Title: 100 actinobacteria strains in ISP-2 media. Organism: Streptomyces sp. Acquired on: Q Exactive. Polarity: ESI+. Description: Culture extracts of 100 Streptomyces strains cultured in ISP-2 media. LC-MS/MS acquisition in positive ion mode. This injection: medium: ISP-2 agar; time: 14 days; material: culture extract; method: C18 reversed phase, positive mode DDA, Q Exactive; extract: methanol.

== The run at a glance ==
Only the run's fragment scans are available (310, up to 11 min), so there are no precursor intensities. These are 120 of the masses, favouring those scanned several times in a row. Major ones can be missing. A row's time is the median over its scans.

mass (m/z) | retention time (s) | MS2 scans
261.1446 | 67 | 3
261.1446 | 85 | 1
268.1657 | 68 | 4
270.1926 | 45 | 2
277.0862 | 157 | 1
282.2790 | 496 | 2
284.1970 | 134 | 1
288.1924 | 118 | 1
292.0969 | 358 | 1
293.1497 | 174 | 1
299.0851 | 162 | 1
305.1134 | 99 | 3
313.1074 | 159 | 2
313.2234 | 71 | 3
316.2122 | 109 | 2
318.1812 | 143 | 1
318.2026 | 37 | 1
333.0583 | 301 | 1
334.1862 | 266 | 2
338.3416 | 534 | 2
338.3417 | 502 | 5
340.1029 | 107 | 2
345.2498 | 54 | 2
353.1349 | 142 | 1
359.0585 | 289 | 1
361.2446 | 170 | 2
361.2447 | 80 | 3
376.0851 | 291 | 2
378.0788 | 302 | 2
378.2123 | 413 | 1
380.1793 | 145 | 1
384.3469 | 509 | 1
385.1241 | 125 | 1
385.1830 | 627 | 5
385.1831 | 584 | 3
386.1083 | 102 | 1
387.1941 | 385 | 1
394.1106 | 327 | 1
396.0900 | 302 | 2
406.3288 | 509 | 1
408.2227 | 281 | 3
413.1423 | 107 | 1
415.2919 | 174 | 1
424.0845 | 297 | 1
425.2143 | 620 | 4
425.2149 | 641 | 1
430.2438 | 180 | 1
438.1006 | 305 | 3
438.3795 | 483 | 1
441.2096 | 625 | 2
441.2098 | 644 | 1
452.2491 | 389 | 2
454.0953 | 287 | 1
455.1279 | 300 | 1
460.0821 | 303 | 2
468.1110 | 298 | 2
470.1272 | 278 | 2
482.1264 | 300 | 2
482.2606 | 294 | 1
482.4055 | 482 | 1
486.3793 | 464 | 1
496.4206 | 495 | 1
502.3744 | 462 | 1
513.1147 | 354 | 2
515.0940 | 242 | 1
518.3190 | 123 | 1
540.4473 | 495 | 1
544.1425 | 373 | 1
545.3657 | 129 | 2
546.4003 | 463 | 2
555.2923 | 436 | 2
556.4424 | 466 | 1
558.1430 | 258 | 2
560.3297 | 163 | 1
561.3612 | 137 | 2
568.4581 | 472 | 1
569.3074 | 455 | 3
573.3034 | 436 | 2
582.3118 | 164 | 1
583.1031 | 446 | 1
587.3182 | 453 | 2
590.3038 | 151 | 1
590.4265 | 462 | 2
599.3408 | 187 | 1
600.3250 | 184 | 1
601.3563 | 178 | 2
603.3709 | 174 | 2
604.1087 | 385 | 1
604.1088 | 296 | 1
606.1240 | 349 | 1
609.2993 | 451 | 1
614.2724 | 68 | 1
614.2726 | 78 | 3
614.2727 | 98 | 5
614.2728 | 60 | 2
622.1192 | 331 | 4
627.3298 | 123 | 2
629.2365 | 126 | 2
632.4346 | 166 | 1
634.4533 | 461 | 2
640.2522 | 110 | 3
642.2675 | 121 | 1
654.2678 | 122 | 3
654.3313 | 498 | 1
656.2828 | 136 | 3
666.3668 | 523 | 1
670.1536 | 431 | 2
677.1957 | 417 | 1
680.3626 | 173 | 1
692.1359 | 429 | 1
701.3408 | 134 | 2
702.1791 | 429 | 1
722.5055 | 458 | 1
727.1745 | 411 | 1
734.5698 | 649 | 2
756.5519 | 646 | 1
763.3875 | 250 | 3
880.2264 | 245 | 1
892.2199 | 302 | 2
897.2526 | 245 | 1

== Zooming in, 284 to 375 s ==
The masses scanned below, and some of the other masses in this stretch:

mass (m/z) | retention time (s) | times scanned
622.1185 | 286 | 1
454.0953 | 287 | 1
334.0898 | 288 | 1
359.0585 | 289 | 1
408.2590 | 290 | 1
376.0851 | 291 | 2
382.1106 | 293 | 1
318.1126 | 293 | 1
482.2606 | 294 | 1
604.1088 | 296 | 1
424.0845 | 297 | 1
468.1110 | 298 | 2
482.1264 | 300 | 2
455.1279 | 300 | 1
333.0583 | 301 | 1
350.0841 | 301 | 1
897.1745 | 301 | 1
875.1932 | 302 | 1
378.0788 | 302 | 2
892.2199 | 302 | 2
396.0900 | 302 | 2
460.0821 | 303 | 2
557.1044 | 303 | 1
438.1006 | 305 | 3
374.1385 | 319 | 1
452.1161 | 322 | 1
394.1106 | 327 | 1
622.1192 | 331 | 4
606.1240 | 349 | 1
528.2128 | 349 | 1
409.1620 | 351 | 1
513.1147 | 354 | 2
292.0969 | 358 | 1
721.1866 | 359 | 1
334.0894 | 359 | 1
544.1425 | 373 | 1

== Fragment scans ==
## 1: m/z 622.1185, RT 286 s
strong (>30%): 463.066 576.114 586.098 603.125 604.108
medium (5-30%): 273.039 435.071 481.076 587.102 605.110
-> Likely formula C30H23NO14 ([M+H]+, ion C30H24NO14+). Confidence 0.91.
Annotated peaks: 273.039 C14H9O6+; 435.071 C23H15O9+; 463.066 C24H15O10+; 481.076 C24H17O11+; 576.114 C29H22NO12+ (CH2O2 lost); 586.098 C30H20NO12+ (2 H2O lost); 604.108 C30H22NO13+ (H2O lost)

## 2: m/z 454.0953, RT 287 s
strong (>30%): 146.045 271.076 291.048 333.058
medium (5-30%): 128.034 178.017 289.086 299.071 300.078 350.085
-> Candidate ion formulas, none certain: C23H20NO7S+ 0.69; C15H24N3O9S2+ 0.14. If C23H20NO7S+: peaks explained: 350.085 C20H16NO3S+, 333.058 C20H13O3S+, 299.071 C20H11O3+, 291.048 C18H11O2S+, 289.086 C19H13O3+, 271.076 C19H11O2+, 178.017 C5H8NO4S+, 146.045 C5H8NO4+, 128.034 C5H6NO3+. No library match.

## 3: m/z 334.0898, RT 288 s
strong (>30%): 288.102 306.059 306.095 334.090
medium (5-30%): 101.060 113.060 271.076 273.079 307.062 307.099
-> Neutral losses: CO to 306.095, C2H4 to 306.059. Candidate ion formulas, none certain: C20H16NO2S+ 0.87. Top candidate: [M+H]+ of C20H15NO2S. If C20H16NO2S+: peaks explained: 306.095 C19H16NOS+, 306.059 C18H12NO2S+, 288.102 C19H14NO2+, 271.076 C19H11O2+, 113.060 C6H9O2+. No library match.

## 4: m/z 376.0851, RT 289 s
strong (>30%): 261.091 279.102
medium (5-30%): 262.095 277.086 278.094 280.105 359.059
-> Best ion formula, uncertain: C18H18NO6S+. This scan alone may not settle the call. Confidence 0.82.
Annotated peaks: 277.086 C18H13O3+; 279.102 C18H15O3+ (H3NO3S lost); 359.059 C18H15O6S+ (NH3 lost)

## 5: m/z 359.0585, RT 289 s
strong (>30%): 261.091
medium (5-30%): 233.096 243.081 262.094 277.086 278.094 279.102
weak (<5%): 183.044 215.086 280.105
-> Best ion formula, uncertain: C18H15O6S+. Confidence 0.73.
Annotated peaks: 183.044 C12H7O2+; 215.086 C17H11+; 233.096 C17H13O+; 261.091 C18H13O2+ (H2O4S lost); 277.086 C18H13O3+ (H2O3S lost); 278.094 C18H14O3+•; 279.102 C18H15O3+ (SO3 lost)

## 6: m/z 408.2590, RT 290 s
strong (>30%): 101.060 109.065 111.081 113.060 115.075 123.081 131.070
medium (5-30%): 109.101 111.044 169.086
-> Likely formula C19H34O8 ([M+NH4]+, ion C19H38NO8+). Confidence 0.77.
Annotated peaks: 101.060 C5H9O2+; 109.065 C7H9O+; 109.101 C8H13+; 111.044 C6H7O2+; 111.081 C7H11O+; 113.060 C6H9O2+; 115.075 C6H11O2+; 123.081 C8H11O+; 131.070 C6H11O3+; 169.086 C9H13O3+

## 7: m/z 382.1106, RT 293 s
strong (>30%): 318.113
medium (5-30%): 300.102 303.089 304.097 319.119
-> Best ion formula, uncertain: C21H20NO4S+. Confidence 0.51.
Annotated peaks: 300.102 C20H14NO2+; 304.097 C19H14NO3+ (C2H6OS lost); 318.113 C20H16NO3+ (CH4OS lost)

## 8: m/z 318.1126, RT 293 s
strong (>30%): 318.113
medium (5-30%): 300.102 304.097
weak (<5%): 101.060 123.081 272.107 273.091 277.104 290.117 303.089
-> Likely formula C20H15NO3 ([M+H]+, ion C20H16NO3+). Confidence 0.97.
Annotated peaks: 272.107 C19H14NO+ (CH2O2 lost); 273.091 C19H13O2+ (CH3NO lost); 290.117 C19H16NO2+ (CO lost); 300.102 C20H14NO2+ (H2O lost); 303.089 C19H13NO3+•; 304.097 C19H14NO3+ (CH2 lost); 318.113 precursor

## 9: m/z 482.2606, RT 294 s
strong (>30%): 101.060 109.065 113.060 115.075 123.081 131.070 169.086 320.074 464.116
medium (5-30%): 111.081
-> By mass alone: 131.070 C6H11O3+, 123.081 C8H11O+, 115.075 C6H11O2+, 113.060 C6H9O2+, 111.081 C7H11O+, 109.065 C7H9O+, 101.060 C5H9O2+. Candidate ion formulas, none certain: C21H40NO11+ 0.28. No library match.

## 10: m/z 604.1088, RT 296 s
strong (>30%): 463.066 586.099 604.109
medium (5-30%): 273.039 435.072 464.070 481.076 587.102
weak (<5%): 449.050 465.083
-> Likely formula C30H21NO13 ([M+H]+, ion C30H22NO13+). Confidence 0.86.
Annotated peaks: 273.039 C14H9O6+; 435.072 C23H15O9+; 449.050 C23H13O10+; 463.066 C24H15O10+; 465.083 C24H17O10+; 481.076 C24H17O11+; 586.099 C30H20NO12+ (H2O lost); 604.109 precursor

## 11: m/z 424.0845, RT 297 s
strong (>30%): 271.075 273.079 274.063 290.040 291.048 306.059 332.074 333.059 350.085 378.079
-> Neutral losses: CH2O2 to 378.079, C2H2O3 to 350.085. Candidate ion formulas, none certain: C22H18NO6S+ 0.79; C14H22N3O8S2+ 0.12. Top candidate: [M+H]+ of C22H17NO6S. If C22H18NO6S+: peaks explained: 378.079 C21H16NO4S+, 350.085 C20H16NO3S+, 333.059 C20H13O3S+, 332.074 C20H14NO2S+, 306.059 C18H12NO2S+, 291.048 C18H11O2S+, 271.075 C19H11O2+. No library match.

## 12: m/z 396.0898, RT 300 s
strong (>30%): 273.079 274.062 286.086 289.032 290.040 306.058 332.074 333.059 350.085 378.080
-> Best ion formula, uncertain: C21H18NO5S+. Confidence 0.77.
Annotated peaks: 273.079 C18H11NO2+•; 274.062 C18H10O3+•; 286.086 C19H12NO2+; 290.040 C18H10O2S+•; 306.058 C18H12NO2S+ (C3H6O3 lost); 332.074 C20H14NO2S+ (CH2O2 + H2O lost); 333.059 C20H13O3S+ (CH5NO2 lost); 350.085 C20H16NO3S+ (CH2O2 lost); 378.080 C21H16NO4S+ (H2O lost)

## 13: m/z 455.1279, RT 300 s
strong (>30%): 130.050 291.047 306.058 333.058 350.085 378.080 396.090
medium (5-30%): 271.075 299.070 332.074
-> Best ion formula, uncertain: C23H23N2O6S+. Another ion of the same compound would help confirm this. Confidence 0.81.
Annotated peaks: 130.050 C5H8NO3+; 291.047 C18H11O2S+; 306.058 C18H12NO2S+; 332.074 C20H14NO2S+; 333.058 C20H13O3S+; 350.085 C20H16NO3S+; 378.080 C21H16NO4S+ (C2H7NO2 lost); 396.090 C21H18NO5S+ (C2H5NO lost)

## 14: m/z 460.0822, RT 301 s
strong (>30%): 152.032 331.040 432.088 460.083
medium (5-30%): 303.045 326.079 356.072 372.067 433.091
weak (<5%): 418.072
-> Likely formula C23H19NO6S ([M+Na]+, ion C23H19NNaO6S+). Another ion of the same compound would help confirm this. Confidence 0.77.
Annotated peaks: 152.032 C5H7NNaO3+; 326.079 C19H13NNaO3+; 331.040 C18H12NaO3S+; 356.072 C20H15NNaO2S+; 372.067 C20H15NNaO3S+ (C3H4O3 lost); 432.088 C22H19NNaO5S+ (CO lost); 460.083 precursor

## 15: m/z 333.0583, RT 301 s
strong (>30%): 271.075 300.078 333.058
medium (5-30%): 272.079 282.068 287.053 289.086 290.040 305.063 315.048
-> Likely metal adduct ion. Confidence 0.54.

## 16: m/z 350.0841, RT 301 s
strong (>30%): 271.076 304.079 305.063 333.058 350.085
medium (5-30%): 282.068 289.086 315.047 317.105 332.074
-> Likely formula C20H15NO3S ([M+H]+, ion C20H16NO3S+). Confidence 0.77.
Annotated peaks: 271.076 C19H11O2+ (CH5NOS lost); 289.086 C19H13O3+ (CH3NS lost); 304.079 C19H14NOS+ (CH2O2 lost); 305.063 C19H13O2S+ (CH3NO lost); 315.047 C20H11O2S+ (H2O + NH3 lost); 317.105 C20H15NO3+•; 332.074 C20H14NO2S+ (H2O lost); 333.058 C20H13O3S+ (NH3 lost); 350.085 precursor

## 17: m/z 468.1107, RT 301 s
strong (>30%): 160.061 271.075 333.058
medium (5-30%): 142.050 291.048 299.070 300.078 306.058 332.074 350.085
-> Neutral losses: C6H10O5 to 306.058. Candidate ion formulas, none certain: C24H22NO7S+ 0.71; C16H26N3O9S2+ 0.13. If C24H22NO7S+: peaks explained: 350.085 C20H16NO3S+, 333.058 C20H13O3S+, 332.074 C20H14NO2S+, 306.058 C18H12NO2S+, 299.070 C20H11O3+, 291.048 C18H11O2S+, 271.075 C19H11O2+, 160.061 C6H10NO4+, 142.050 C6H8NO3+. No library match.

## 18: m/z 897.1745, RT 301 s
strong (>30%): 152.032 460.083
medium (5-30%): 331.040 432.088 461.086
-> Comes out with scan 14, and the two masses fit one molecule, C23H19NO6S, as [M+Na]+ there and [2M+Na]+ here. That would make the ion C46H38N2NaO12S2+.
Annotated peaks: 152.032 C5H7NNaO3+

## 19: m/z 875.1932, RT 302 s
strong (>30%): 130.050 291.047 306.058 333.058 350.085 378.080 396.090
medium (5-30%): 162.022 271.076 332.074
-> Likely formula C23H19NO6S ([2M+H]+, ion C46H39N2O12S2+). Another ion of the same compound would help confirm this. Confidence 0.70.
Annotated peaks: 130.050 C5H8NO3+; 162.022 C5H8NO3S+; 306.058 C18H12NO2S+; 332.074 C20H14NO2S+; 350.085 C20H16NO3S+; 378.080 C21H16NO4S+; 396.090 C21H18NO5S+

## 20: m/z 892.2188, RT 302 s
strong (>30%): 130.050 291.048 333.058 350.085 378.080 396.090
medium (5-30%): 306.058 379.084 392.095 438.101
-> Appears at about the same time as scan 19, and together they fit one molecule, C23H19NO6S, as [2M+H]+ there and [2M+NH4]+ here. The ion is then C46H42N3O12S2+.
Annotated peaks: 130.050 C5H8NO3+

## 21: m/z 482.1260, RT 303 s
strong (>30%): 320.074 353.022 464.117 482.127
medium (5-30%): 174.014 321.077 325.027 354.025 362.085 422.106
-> Neutral losses: H2O to 464.117, C2H4O2 to 422.106, C6H10O5 to 320.074. No formula scored well. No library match.

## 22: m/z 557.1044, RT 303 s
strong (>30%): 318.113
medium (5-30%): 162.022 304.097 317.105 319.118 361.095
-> Candidate ion formulas, none certain: C25H21N2O13+ 0.18; C22H25N2O13S+ 0.13. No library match.

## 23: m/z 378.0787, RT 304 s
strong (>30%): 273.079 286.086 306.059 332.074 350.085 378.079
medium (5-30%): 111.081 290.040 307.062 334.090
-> Best ion formula, uncertain: C21H16NO4S+. Another ion of the same compound would help confirm this. Confidence 0.75.
Annotated peaks: 273.079 C18H11NO2+•; 286.086 C19H12NO2+ (C2H4O2S lost); 290.040 C18H10O2S+•; 306.059 C18H12NO2S+ (C3H4O2 lost); 332.074 C20H14NO2S+ (CH2O2 lost); 334.090 C20H16NO2S+ (CO2 lost); 350.085 C20H16NO3S+ (CO lost); 378.079 precursor

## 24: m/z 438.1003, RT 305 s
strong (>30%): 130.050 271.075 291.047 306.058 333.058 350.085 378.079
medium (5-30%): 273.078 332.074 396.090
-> Appears at about the same time as scan 14, and together they fit one molecule, C23H19NO6S, as [M+Na]+ there and [M+H]+ here. So this ion is probably C23H20NO6S+.
Annotated peaks: 130.050 C5H8NO3+; 271.075 C19H11O2+; 291.047 C18H11O2S+; 306.058 C18H12NO2S+; 332.074 C20H14NO2S+; 333.058 C20H13O3S+; 350.085 C20H16NO3S+ (C3H4O3 lost); 378.079 C21H16NO4S+ (C2H4O2 lost); 396.090 C21H18NO5S+ (C2H2O lost)

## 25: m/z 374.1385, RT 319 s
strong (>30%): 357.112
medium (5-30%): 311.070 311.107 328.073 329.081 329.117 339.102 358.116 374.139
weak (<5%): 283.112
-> Best ion formula, uncertain: C23H20NO4+. Confidence 0.81.
Annotated peaks: 311.070 C21H11O3+; 311.107 C22H15O2+ (CH5NO2 lost); 328.073 C21H12O4+•; 329.081 C21H13O4+ (C2H7N lost); 329.117 C22H17O3+ (CH3NO lost); 339.102 C23H15O3+ (H2O + NH3 lost); 357.112 C23H17O4+ (NH3 lost); 374.139 precursor

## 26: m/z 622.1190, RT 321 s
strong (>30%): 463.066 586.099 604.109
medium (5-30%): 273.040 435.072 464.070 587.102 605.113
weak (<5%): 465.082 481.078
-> Likely formula C30H23NO14 ([M+H]+, ion C30H24NO14+). Confidence 0.92.
Annotated peaks: 273.040 C14H9O6+; 435.072 C23H15O9+; 463.066 C24H15O10+; 465.082 C24H17O10+; 586.099 C30H20NO12+ (2 H2O lost); 604.109 C30H22NO13+ (H2O lost)

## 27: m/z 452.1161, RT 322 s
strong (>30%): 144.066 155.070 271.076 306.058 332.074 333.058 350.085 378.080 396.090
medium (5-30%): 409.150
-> Likely formula C24H21NO6S ([M+H]+, ion C24H22NO6S+). Confidence 0.74.
Annotated peaks: 144.066 C6H10NO3+; 155.070 C8H11O3+; 271.076 C19H11O2+; 306.058 C18H12NO2S+; 332.074 C20H14NO2S+; 333.058 C20H13O3S+; 350.085 C20H16NO3S+; 378.080 C21H16NO4S+ (C3H6O2 lost); 396.090 C21H18NO5S+ (C3H4O lost)

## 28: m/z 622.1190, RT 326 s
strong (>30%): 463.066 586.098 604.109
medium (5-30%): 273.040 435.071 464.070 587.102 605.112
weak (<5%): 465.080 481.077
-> Likely formula C30H23NO14 ([M+H]+, ion C30H24NO14+). Confidence 0.91.
Annotated peaks: 273.040 C14H9O6+; 435.071 C23H15O9+; 463.066 C24H15O10+; 465.080 C24H17O10+; 586.098 C30H20NO12+ (2 H2O lost); 604.109 C30H22NO13+ (H2O lost)

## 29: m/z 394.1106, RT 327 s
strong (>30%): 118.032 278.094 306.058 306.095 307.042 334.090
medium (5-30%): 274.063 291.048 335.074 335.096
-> Best ion formula, uncertain: C22H20NO4S+. Confidence 0.77.
Annotated peaks: 118.032 C4H8NOS+; 274.063 C18H10O3+•; 278.094 C18H14O3+•; 291.048 C18H11O2S+; 306.058 C18H12NO2S+ (C4H8O2 lost); 306.095 C19H16NOS+ (C3H4O3 lost); 307.042 C18H11O3S+ (C4H9NO lost); 334.090 C20H16NO2S+ (C2H4O2 lost); 335.074 C20H15O3S+ (C2H5NO lost)

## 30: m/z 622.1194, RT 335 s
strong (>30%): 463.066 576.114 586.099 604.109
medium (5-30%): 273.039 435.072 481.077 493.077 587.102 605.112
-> Likely formula C30H23NO14 ([M+H]+, ion C30H24NO14+). Confidence 0.92.
Annotated peaks: 273.039 C14H9O6+; 435.072 C23H15O9+; 463.066 C24H15O10+; 481.077 C24H17O11+; 493.077 C25H17O11+; 576.114 C29H22NO12+ (CH2O2 lost); 586.099 C30H20NO12+ (2 H2O lost); 604.109 C30H22NO13+ (H2O lost)

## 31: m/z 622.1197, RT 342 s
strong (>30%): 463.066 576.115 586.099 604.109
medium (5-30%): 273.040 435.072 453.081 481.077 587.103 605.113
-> Likely formula C30H23NO14 ([M+H]+, ion C30H24NO14+). Confidence 0.92.
Annotated peaks: 273.040 C14H9O6+; 435.072 C23H15O9+; 453.081 C23H17O10+; 463.066 C24H15O10+; 481.077 C24H17O11+; 576.115 C29H22NO12+ (CH2O2 lost); 586.099 C30H20NO12+ (2 H2O lost); 604.109 C30H22NO13+ (H2O lost)

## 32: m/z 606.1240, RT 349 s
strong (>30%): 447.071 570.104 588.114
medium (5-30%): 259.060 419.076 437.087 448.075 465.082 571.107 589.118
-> Likely formula C30H23NO13 ([M+H]+, ion C30H24NO13+). Confidence 0.86.
Annotated peaks: 259.060 C14H11O5+; 419.076 C23H15O8+; 437.087 C23H17O9+; 447.071 C24H15O9+; 465.082 C24H17O10+; 570.104 C30H20NO11+ (2 H2O lost); 588.114 C30H22NO12+ (H2O lost)

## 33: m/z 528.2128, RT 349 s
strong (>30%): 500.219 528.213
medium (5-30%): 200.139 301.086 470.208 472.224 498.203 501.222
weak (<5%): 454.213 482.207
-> Best ion formula, uncertain: C30H30N3O6+. Confidence 0.84.
Annotated peaks: 200.139 C9H18N3O2+; 301.086 C20H13O3+; 454.213 C28H28N3O3+ (C2H2O3 lost); 470.208 C28H28N3O4+ (C2H2O2 lost); 472.224 C28H30N3O4+ (C2O2 lost); 482.207 C29H28N3O4+ (CH2O2 lost); 498.203 C29H28N3O5+ (CH2O lost); 500.219 C29H30N3O5+ (CO lost); 528.213 precursor

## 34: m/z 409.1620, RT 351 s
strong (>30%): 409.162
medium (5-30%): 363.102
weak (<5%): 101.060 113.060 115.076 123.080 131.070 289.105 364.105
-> Composition C22H26NaO6+; not identified further. Another ion of the same compound would help confirm this.

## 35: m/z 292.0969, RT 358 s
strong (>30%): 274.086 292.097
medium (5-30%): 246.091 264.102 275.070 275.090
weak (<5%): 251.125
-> Likely formula C18H13NO3 ([M+H]+, ion C18H14NO3+). Confidence 0.84.
Annotated peaks: 246.091 C17H12NO+ (CH2O2 lost); 264.102 C17H14NO2+ (CO lost); 274.086 C18H12NO2+ (H2O lost); 275.070 C18H11O3+ (NH3 lost); 292.097 precursor

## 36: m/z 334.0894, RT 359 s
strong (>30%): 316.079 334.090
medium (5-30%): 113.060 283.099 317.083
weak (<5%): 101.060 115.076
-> Neutral losses: H2O to 316.079. Candidate ion formulas, none certain: C14H17NNaO7+ 0.61; C20H16NO2S+ 0.21. Top candidate: [M+Na]+ of C14H17NO7. If C14H17NNaO7+: assigned product ions: 316.079 C14H15NNaO6+, 113.060 C6H9O2+, 101.060 C5H9O2+. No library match.

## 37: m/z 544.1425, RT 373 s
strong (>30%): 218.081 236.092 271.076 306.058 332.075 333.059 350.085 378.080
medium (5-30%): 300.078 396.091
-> Candidate ion formulas, none certain: C30H26NO7S+ 0.62. Top candidate: [M+H]+ of C30H25NO7S. If C30H26NO7S+: fragments: 396.091 C21H18NO5S+, 378.080 C21H16NO4S+, 350.085 C20H16NO3S+, 333.059 C20H13O3S+, 306.058 C18H12NO2S+, 271.076 C19H11O2+, 236.092 C12H14NO4+, 218.081 C12H12NO3+. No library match.

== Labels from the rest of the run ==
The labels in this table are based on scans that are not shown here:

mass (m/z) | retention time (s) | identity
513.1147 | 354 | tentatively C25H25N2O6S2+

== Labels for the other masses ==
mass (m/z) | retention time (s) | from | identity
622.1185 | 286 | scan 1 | probably C30H23NO14 [M+H]+
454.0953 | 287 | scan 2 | no label
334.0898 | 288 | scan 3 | no label
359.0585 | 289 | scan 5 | tentatively C18H15O6S+
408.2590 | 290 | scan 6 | probably C19H34O8 [M+NH4]+
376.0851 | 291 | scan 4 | tentatively C18H18NO6S+
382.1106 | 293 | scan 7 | tentatively C21H20NO4S+
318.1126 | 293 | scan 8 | probably C20H15NO3 [M+H]+
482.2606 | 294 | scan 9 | no label
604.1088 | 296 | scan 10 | probably C30H21NO13 [M+H]+
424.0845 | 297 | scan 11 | no label
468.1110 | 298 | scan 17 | no label
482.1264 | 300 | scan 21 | no label
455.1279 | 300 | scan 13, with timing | probably [M+NH4]+ of the molecule that gives 438.1006 (C23H19NO6S)
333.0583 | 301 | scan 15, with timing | probably [M+H-NH3]+ of the molecule that gives 350.0841 (C20H15NO3S)
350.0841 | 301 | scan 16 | probably C20H15NO3S [M+H]+
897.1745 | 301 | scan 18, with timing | probably [2M+Na]+ of the molecule that gives 438.1006 (C23H19NO6S)
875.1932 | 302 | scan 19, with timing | probably [2M+H]+ of the molecule that gives 438.1006 (C23H19NO6S)
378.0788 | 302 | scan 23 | tentatively C21H16NO4S+
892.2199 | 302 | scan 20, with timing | probably [2M+NH4]+ of the molecule that gives 438.1006 (C23H19NO6S)
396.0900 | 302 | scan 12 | tentatively C21H18NO5S+
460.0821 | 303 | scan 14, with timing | probably [M+Na]+ of the molecule that gives 438.1006 (C23H19NO6S)
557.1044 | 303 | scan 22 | no label
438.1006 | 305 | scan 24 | probably C23H19NO6S [M+H]+
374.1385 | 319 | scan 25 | tentatively C23H20NO4+
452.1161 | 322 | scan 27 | probably C24H21NO6S [M+H]+
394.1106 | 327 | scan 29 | tentatively C22H20NO4S+
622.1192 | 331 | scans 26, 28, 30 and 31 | probably C30H23NO14 [M+H]+
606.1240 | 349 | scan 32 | probably C30H23NO13 [M+H]+
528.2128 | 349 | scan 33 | tentatively C30H30N3O6+
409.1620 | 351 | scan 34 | probably C22H26NaO6+
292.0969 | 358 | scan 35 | probably C18H13NO3 [M+H]+
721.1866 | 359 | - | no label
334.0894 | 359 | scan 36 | no label
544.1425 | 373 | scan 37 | no label

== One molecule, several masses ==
- At 301 s, 2 masses probably come from one molecule, C20H15NO3S: 350.0841 [M+H]+ and 333.0583 [M+H-NH3]+.
- At 305 s, 6 masses probably come from one molecule, C23H19NO6S: 438.1006 [M+H]+, 460.0821 [M+Na]+, 455.1279 [M+NH4]+, 875.1932 [2M+H]+, 897.1745 [2M+Na]+ and 892.2199 [2M+NH4]+.